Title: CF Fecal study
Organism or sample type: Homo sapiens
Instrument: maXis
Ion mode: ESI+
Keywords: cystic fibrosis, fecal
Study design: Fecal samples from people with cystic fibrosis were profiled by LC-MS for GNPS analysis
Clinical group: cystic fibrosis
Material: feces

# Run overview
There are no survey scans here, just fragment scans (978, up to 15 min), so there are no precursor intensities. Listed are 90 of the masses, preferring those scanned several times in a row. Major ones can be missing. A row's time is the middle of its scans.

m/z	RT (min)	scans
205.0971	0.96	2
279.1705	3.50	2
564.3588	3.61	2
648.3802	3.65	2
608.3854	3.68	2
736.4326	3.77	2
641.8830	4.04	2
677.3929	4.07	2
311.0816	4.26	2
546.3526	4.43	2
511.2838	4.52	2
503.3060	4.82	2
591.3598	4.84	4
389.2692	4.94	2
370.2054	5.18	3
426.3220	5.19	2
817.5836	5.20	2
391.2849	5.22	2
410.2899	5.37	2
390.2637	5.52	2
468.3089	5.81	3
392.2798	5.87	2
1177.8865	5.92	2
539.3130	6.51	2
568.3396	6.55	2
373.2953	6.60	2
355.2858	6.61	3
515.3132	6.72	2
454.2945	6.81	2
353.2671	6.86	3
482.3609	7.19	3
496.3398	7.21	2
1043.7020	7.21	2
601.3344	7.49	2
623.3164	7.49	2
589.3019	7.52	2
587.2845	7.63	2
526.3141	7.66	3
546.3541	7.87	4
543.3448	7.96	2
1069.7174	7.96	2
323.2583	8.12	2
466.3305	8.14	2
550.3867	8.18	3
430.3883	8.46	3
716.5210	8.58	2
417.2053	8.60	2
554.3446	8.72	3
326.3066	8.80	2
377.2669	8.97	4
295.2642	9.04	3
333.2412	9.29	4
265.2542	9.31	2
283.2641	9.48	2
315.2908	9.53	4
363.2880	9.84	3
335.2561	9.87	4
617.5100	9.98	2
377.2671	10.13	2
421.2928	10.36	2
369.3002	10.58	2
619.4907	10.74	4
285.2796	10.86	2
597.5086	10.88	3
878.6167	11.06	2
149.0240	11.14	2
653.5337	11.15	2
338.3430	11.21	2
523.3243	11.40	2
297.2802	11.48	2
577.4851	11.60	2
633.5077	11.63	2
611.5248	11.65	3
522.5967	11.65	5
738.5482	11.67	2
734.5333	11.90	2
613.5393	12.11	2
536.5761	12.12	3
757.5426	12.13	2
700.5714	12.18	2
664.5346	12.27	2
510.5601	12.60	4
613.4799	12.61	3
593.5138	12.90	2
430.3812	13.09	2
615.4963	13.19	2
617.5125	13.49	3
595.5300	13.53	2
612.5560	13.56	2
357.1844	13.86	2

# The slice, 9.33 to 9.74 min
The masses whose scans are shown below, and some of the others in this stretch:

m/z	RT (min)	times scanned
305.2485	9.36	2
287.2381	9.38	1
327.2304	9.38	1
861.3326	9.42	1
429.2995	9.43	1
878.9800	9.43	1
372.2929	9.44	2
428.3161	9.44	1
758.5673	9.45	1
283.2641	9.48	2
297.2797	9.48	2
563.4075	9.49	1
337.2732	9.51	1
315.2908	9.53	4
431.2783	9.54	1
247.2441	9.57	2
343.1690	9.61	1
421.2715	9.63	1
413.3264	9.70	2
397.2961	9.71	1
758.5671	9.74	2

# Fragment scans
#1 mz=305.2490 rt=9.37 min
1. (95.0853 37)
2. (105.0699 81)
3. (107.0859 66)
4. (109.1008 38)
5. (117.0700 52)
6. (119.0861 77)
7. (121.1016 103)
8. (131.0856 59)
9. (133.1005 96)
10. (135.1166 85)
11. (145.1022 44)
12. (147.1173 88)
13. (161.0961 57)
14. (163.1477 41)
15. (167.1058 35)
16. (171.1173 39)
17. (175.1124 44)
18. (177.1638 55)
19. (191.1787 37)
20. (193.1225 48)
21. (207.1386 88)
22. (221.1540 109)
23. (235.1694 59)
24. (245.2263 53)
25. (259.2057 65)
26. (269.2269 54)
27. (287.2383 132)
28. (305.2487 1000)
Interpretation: Ion formula C20H33O2+; adduct and structure open.
Peaks: 305.2487 = C20H33O2+ precursor; 287.2383 = C20H31O+; 269.2269 = C20H29+; 259.2057 = C18H27O+; 245.2263 = C18H29+; 235.1694 = C15H23O2+; 221.1540 = C14H21O2+; 207.1386 = C13H19O2+; 193.1225 = C12H17O2+; 191.1787 = C14H23+; 177.1638 = C13H21+; 175.1124 = C12H15O+; 167.1058 = C10H15O2+; 163.1477 = C12H19+; 161.0961 = C11H13O+; 147.1173 = C11H15+; 145.1022 = C11H13+; 135.1166 = C10H15+; 133.1005 = C10H13+; 131.0856 = C10H11+; 121.1016 = C9H13+; 119.0861 = C9H11+; 117.0700 = C9H9+; 109.1008 = C8H13+; 107.0859 = C8H11+; 105.0699 = C8H9+; 95.0853 = C7H11+

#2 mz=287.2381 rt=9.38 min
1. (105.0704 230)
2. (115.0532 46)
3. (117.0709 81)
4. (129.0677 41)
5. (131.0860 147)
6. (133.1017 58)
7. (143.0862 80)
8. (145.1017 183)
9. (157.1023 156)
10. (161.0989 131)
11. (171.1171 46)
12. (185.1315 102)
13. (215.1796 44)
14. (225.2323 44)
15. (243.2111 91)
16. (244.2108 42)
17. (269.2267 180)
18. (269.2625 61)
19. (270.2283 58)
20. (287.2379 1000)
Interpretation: Ion formula C20H31O+; adduct and structure open. Likely class: Fatty Acyls.
Peaks: 287.2379 = C20H31O+ precursor; 269.2267 = C20H29+; 243.2111 = C18H27+; 215.1796 = C16H23+; 185.1315 = C14H17+; 171.1171 = C13H15+; 157.1023 = C12H13+; 145.1017 = C11H13+; 143.0862 = C11H11+; 133.1017 = C10H13+; 131.0860 = C10H11+; 117.0709 = C9H9+; 115.0532 = C9H7+; 105.0704 = C8H9+

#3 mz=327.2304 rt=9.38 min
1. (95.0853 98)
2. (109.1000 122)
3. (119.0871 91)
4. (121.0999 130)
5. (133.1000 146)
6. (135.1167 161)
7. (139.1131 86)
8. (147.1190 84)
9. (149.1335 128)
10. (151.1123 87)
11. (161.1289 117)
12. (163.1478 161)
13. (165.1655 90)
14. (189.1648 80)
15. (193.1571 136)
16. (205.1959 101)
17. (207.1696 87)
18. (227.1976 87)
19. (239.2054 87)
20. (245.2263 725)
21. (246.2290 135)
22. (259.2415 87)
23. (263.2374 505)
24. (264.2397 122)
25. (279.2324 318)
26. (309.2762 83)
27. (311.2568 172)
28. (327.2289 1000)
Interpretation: C20H32NaO2+; most likely C20H32O2 as [M+Na]+. No structure assigned.
Peaks: 327.2289 = C20H32NaO2+ precursor; 205.1959 = C15H25+; 193.1571 = C11H22NaO+; 189.1648 = C14H21+; 165.1655 = C12H21+; 163.1478 = C12H19+; 151.1123 = C10H15O+; 149.1335 = C11H17+; 139.1131 = C9H15O+; 135.1167 = C10H15+; 119.0871 = C9H11+; 95.0853 = C7H11+
Ranked candidates for C20H32O2 [M+Na]+: 0.25 Copalic acid, C=C1CCC2C(C)(C)CCCC2(C)C1CCC(C)=CC(=O)O; 0.75 none of these

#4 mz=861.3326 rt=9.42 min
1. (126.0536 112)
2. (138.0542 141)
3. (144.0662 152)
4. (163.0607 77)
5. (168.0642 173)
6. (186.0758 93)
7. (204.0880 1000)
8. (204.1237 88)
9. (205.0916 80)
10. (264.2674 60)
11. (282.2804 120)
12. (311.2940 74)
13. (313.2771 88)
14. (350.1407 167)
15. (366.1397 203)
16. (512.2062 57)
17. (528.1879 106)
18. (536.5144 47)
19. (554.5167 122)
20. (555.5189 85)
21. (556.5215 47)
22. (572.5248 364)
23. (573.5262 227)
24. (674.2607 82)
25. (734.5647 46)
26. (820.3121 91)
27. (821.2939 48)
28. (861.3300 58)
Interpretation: C34H57N2O23+; most likely C34H56N2O23 as [M+H]+. No structure assigned.
Peaks: 861.3300 = C34H57N2O23+ precursor; 820.3121 = C32H54NO23+; 366.1397 = C14H24NO10+; 350.1407 = C21H20NO4+; 311.2940 = C20H39O2+; 282.2804 = C18H36NO+; 264.2674 = C18H34N+; 204.1237 = C9H18NO4+; 204.0880 = C8H14NO5+; 186.0758 = C8H12NO4+; 163.0607 = C6H11O5+; 144.0662 = C6H10NO3+; 138.0542 = C7H8NO2+

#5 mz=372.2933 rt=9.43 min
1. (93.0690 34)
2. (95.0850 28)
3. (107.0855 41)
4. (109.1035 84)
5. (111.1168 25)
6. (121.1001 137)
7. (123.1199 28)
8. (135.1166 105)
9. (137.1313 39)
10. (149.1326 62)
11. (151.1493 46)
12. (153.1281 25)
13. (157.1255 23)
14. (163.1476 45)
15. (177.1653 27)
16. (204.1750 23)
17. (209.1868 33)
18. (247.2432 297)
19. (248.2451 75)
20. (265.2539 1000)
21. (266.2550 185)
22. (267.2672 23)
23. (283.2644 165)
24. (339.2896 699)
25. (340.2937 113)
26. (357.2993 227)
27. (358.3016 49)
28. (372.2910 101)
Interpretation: Ion formula probably C21H42NO2S+. This scan alone may not settle the call.
Peaks: 372.2910 = C21H42NO2S+ precursor; 283.2644 = C18H35O2+; 265.2539 = C18H33O+; 247.2432 = C18H31+; 163.1476 = C12H19+; 151.1493 = C11H19+; 149.1326 = C11H17+; 135.1166 = C10H15+; 121.1001 = C9H13+; 107.0855 = C8H11+

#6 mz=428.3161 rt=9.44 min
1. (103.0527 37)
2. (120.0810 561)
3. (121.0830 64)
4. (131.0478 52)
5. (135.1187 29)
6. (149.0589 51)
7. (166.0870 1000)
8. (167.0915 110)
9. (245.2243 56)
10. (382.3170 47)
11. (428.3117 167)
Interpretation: Lipid FA 18:2 amide of phenylalanine (C27H41NO3, [M+H]+), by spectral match.
Peaks: 428.3117 = C27H42NO3+ precursor; 166.0870 = C9H12NO2+; 149.0589 = C9H9O2+; 120.0810 = C8H10N+

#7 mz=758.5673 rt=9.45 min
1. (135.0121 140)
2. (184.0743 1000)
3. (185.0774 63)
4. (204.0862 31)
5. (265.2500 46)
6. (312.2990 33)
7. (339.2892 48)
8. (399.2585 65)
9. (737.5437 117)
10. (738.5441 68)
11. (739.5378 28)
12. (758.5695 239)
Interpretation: PC 34:2, C42H80NO8P, [M+H]+; phosphatidylcholine by its class-specific fragments.
Peaks: 758.5695 = C42H81NO8P+ precursor; 339.2892 = C21H39O3+; 184.0743 = C5H15NO4P+

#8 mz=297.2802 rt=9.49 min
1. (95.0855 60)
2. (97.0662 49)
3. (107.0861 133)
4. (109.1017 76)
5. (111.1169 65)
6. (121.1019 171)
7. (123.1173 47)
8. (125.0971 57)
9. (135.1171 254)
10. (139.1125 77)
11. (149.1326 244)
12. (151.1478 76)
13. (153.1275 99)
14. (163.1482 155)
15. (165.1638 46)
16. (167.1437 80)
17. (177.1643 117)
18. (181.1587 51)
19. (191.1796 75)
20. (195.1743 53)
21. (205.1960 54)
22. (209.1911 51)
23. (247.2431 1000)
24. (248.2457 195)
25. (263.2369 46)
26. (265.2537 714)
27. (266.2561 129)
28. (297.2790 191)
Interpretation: C19H37O2+; most likely C19H36O2 as [M+H]+. No structure assigned. Likely class: Fatty Acyls.
Peaks: 297.2790 = C19H37O2+ precursor; 265.2537 = C18H33O+; 263.2369 = C18H31O+; 247.2431 = C18H31+; 209.1911 = C14H25O+; 195.1743 = C13H23O+; 181.1587 = C12H21O+; 167.1437 = C11H19O+; 165.1638 = C12H21+; 163.1482 = C12H19+; 153.1275 = C10H17O+; 151.1478 = C11H19+; 149.1326 = C11H17+; 139.1125 = C9H15O+; 135.1171 = C10H15+; 125.0971 = C8H13O+; 123.1173 = C9H15+; 121.1019 = C9H13+; 111.1169 = C8H15+; 109.1017 = C8H13+; 107.0861 = C8H11+; 97.0662 = C6H9O+; 95.0855 = C7H11+

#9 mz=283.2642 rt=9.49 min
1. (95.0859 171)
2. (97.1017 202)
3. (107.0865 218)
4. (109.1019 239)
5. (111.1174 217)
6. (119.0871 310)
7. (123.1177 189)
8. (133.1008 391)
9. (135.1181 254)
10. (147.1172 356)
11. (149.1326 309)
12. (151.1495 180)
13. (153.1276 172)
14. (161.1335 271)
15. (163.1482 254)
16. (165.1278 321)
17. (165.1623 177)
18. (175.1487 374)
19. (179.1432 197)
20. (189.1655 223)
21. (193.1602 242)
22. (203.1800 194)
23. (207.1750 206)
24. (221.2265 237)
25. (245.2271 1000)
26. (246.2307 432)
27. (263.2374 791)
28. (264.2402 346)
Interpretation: Ion formula C18H35O2+; adduct and structure open.

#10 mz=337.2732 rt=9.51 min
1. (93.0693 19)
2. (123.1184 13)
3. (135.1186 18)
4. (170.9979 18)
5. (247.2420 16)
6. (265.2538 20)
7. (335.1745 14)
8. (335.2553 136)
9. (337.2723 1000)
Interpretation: Ion formula C21H37O3+; adduct and structure open. This scan alone may not settle the call.

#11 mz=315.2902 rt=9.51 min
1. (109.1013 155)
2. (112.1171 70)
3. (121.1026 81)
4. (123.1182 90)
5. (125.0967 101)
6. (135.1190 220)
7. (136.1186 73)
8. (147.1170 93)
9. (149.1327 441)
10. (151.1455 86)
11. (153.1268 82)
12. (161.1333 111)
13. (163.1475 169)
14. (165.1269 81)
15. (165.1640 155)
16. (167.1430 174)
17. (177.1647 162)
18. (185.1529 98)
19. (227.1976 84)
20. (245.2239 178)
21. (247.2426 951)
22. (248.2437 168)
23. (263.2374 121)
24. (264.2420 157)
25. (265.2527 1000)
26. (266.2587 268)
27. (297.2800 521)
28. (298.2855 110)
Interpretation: C19H39O3+; most likely C19H38O3 as [M+H]+. No structure assigned. Likely class: Fatty Acyls.
Peaks: 297.2800 = C19H37O2+; 265.2527 = C18H33O+; 263.2374 = C18H31O+; 247.2426 = C18H31+; 185.1529 = C11H21O2+; 167.1430 = C11H19O+; 165.1640 = C12H21+; 165.1269 = C11H17O+; 163.1475 = C12H19+; 161.1333 = C12H17+; 153.1268 = C10H17O+; 149.1327 = C11H17+; 147.1170 = C11H15+; 125.0967 = C8H13O+; 123.1182 = C9H15+; 121.1026 = C9H13+; 109.1013 = C8H13+
Ranked candidates for C19H38O3 [M+H]+: 0.15 methyl 10-hydroxyoctadecanoate, CCCCCCCCC(O)CCCCCCCCC(=O)OC; 0.11 methyl 11-hydroxyoctadecanoate, CCCCCCCC(O)CCCCCCCCCC(=O)OC; 0.09 Methyl 12-hydroxyoctadecanoate, CCCCCCC(O)CCCCCCCCCCC(=O)OC; 0.09 methyl 13-hydroxyoctadecanoate, CCCCCC(O)CCCCCCCCCCCC(=O)OC; 0.09 methyl (9R)-9-hydroxyoctadecanoate, CCCCCCCCCC(O)CCCCCCCC(=O)OC; 0.47 none of these

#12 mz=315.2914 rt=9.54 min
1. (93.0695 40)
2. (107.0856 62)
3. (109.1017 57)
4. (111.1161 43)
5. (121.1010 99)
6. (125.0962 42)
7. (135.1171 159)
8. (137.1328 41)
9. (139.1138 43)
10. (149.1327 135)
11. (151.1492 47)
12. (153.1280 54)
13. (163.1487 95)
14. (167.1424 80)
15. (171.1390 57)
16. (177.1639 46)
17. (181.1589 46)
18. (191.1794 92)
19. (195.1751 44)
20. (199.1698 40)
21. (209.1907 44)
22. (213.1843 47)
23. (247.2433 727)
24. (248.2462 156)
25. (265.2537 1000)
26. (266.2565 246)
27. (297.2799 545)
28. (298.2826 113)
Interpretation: C19H39O3+; most likely C19H38O3 as [M+H]+. No structure assigned. Likely class: Fatty Acyls.
Peaks: 297.2799 = C19H37O2+; 265.2537 = C18H33O+; 247.2433 = C18H31+; 213.1843 = C13H25O2+; 171.1390 = C10H19O2+; 167.1424 = C11H19O+; 163.1487 = C12H19+; 153.1280 = C10H17O+; 151.1492 = C11H19+; 149.1327 = C11H17+; 137.1328 = C10H17+; 135.1171 = C10H15+; 125.0962 = C8H13O+; 121.1010 = C9H13+; 111.1161 = C8H15+; 109.1017 = C8H13+; 107.0856 = C8H11+
Ranked candidates for C19H38O3 [M+H]+: 0.15 methyl 10-hydroxyoctadecanoate, CCCCCCCCC(O)CCCCCCCCC(=O)OC; 0.11 methyl 11-hydroxyoctadecanoate, CCCCCCCC(O)CCCCCCCCCC(=O)OC; 0.09 Methyl 12-hydroxyoctadecanoate, CCCCCCC(O)CCCCCCCCCCC(=O)OC; 0.09 methyl 13-hydroxyoctadecanoate, CCCCCC(O)CCCCCCCCCCCC(=O)OC; 0.09 methyl (9R)-9-hydroxyoctadecanoate, CCCCCCCCCC(O)CCCCCCCC(=O)OC; 0.47 none of these

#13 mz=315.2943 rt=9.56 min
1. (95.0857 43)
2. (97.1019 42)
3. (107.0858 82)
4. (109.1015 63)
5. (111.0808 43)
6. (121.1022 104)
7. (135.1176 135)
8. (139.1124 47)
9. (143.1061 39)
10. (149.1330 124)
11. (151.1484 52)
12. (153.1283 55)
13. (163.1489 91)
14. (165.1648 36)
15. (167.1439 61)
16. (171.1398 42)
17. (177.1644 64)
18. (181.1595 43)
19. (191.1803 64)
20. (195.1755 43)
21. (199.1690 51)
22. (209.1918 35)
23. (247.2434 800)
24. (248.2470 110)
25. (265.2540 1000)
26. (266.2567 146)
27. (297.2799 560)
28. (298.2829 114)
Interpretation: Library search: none. No formula scored well. Fragments with one fitting formula: 109.1015 C8H13+, 107.0858 C8H11+.

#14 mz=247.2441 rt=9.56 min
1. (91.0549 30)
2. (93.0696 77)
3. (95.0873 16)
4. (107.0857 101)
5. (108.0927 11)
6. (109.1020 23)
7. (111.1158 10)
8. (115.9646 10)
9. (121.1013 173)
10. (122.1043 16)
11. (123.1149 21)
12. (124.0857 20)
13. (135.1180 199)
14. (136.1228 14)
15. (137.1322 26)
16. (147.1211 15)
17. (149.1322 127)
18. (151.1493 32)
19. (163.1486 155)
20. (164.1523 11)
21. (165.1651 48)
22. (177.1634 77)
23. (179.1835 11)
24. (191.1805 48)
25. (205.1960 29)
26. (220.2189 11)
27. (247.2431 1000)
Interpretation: Ion formula C18H31+; adduct and structure open.
Peaks: 247.2431 = C18H31+ precursor; 205.1960 = C15H25+; 191.1805 = C14H23+; 177.1634 = C13H21+; 165.1651 = C12H21+; 163.1486 = C12H19+; 151.1493 = C11H19+; 149.1322 = C11H17+; 137.1322 = C10H17+; 135.1180 = C10H15+; 121.1013 = C9H13+; 111.1158 = C8H15+; 109.1020 = C8H13+; 107.0857 = C8H11+; 93.0696 = C7H9+; 91.0549 = C7H7+

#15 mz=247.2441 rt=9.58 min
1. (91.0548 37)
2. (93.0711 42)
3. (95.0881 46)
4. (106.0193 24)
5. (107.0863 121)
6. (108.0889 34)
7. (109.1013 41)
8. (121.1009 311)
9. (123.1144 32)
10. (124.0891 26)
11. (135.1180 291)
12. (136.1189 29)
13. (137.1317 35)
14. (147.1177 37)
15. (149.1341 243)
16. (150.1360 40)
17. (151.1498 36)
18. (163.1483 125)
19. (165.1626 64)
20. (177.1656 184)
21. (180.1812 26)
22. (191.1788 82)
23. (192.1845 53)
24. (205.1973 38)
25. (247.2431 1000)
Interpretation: Ion formula C18H31+; adduct and structure open.
Peaks: 247.2431 = C18H31+ precursor; 205.1973 = C15H25+; 191.1788 = C14H23+; 177.1656 = C13H21+; 165.1626 = C12H21+; 163.1483 = C12H19+; 151.1498 = C11H19+; 149.1341 = C11H17+; 147.1177 = C11H15+; 137.1317 = C10H17+; 135.1180 = C10H15+; 121.1009 = C9H13+; 109.1013 = C8H13+; 107.0863 = C8H11+; 93.0711 = C7H9+; 91.0548 = C7H7+

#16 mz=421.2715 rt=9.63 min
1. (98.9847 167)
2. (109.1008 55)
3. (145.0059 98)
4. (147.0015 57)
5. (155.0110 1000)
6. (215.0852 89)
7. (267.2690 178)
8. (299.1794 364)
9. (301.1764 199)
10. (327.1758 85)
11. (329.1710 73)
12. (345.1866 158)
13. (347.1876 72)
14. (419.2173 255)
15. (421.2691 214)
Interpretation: Ion formula C26H38NaO3+; adduct and structure open. Another ion of the same compound would help confirm this.
Peaks: 421.2691 = C26H38NaO3+ precursor; 301.1764 = C17H26NaO3+; 267.2690 = C18H35O+; 109.1008 = C8H13+

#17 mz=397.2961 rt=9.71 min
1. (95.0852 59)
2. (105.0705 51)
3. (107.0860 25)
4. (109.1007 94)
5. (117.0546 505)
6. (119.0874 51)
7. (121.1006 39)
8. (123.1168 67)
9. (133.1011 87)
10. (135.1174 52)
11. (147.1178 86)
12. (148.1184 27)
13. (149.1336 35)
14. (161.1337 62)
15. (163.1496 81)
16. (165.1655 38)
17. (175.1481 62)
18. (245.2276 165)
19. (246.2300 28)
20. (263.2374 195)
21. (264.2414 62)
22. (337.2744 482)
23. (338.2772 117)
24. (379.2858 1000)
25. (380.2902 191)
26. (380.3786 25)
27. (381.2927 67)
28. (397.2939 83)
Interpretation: Ion formula probably C23H41O5+.
Peaks: 397.2939 = C23H41O5+ precursor; 379.2858 = C23H39O4+; 337.2744 = C21H37O3+; 263.2374 = C18H31O+; 245.2276 = C18H29+; 175.1481 = C13H19+; 163.1496 = C12H19+; 161.1337 = C12H17+; 147.1178 = C11H15+; 135.1174 = C10H15+; 133.1011 = C10H13+; 123.1168 = C9H15+; 117.0546 = C5H9O3+; 109.1007 = C8H13+; 105.0705 = C8H9+; 95.0852 = C7H11+

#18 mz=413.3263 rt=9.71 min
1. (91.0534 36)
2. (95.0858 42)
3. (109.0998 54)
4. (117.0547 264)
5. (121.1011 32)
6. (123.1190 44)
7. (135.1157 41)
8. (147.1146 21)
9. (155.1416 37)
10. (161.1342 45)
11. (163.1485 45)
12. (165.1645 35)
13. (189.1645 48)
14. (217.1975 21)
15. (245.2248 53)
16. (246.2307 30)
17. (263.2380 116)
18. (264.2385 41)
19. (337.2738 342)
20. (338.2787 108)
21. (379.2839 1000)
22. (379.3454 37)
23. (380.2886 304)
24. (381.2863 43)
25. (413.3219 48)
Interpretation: Ion formula probably C24H45O5+.
Peaks: 379.2839 = C23H39O4+; 337.2738 = C21H37O3+; 263.2380 = C18H31O+; 189.1645 = C14H21+; 163.1485 = C12H19+; 161.1342 = C12H17+; 135.1157 = C10H15+; 117.0547 = C5H9O3+; 95.0858 = C7H11+

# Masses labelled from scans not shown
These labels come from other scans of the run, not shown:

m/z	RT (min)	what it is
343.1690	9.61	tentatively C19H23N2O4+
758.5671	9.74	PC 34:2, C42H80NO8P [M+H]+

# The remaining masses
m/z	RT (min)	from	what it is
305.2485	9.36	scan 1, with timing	probably [M+H]+ of the molecule that gives 327.2304 (C20H32O2)
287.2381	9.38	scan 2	C20H31O+
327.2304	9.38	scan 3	probably C20H32O2 [M+Na]+
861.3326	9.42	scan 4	probably C34H56N2O23 [M+H]+
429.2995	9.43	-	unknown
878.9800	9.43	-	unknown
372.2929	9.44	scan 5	tentatively C21H42NO2S+
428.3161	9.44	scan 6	putatively FA 18:2 amide of phenylalanine, C27H41NO3 [M+H]+
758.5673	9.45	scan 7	PC 34:2, C42H80NO8P [M+H]+
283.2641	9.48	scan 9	probably C18H35O2+
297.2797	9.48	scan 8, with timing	probably [M+H-H2O]+ of the molecule that gives 315.2908 (C19H38O3)
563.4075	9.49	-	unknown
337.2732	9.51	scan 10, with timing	probably C21H37O3+, though it may just be [M+Na]+ of the molecule that gives 315.2908 (C19H38O3)
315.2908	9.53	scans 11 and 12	probably C19H38O3 [M+H]+
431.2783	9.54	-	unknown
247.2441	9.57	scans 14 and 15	C18H31+
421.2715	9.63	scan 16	probably C26H38NaO3+
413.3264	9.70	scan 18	tentatively C24H45O5+
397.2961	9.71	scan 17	tentatively C23H41O5+

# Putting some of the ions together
- At 9.38 min, 2 masses probably come from one molecule, C20H32O2: 327.2304 [M+Na]+ and 305.2485 [M+H]+.
- At 9.53 min, 2 masses probably come from one molecule, C19H38O3: 315.2908 [M+H]+ and 297.2797 [M+H-H2O]+.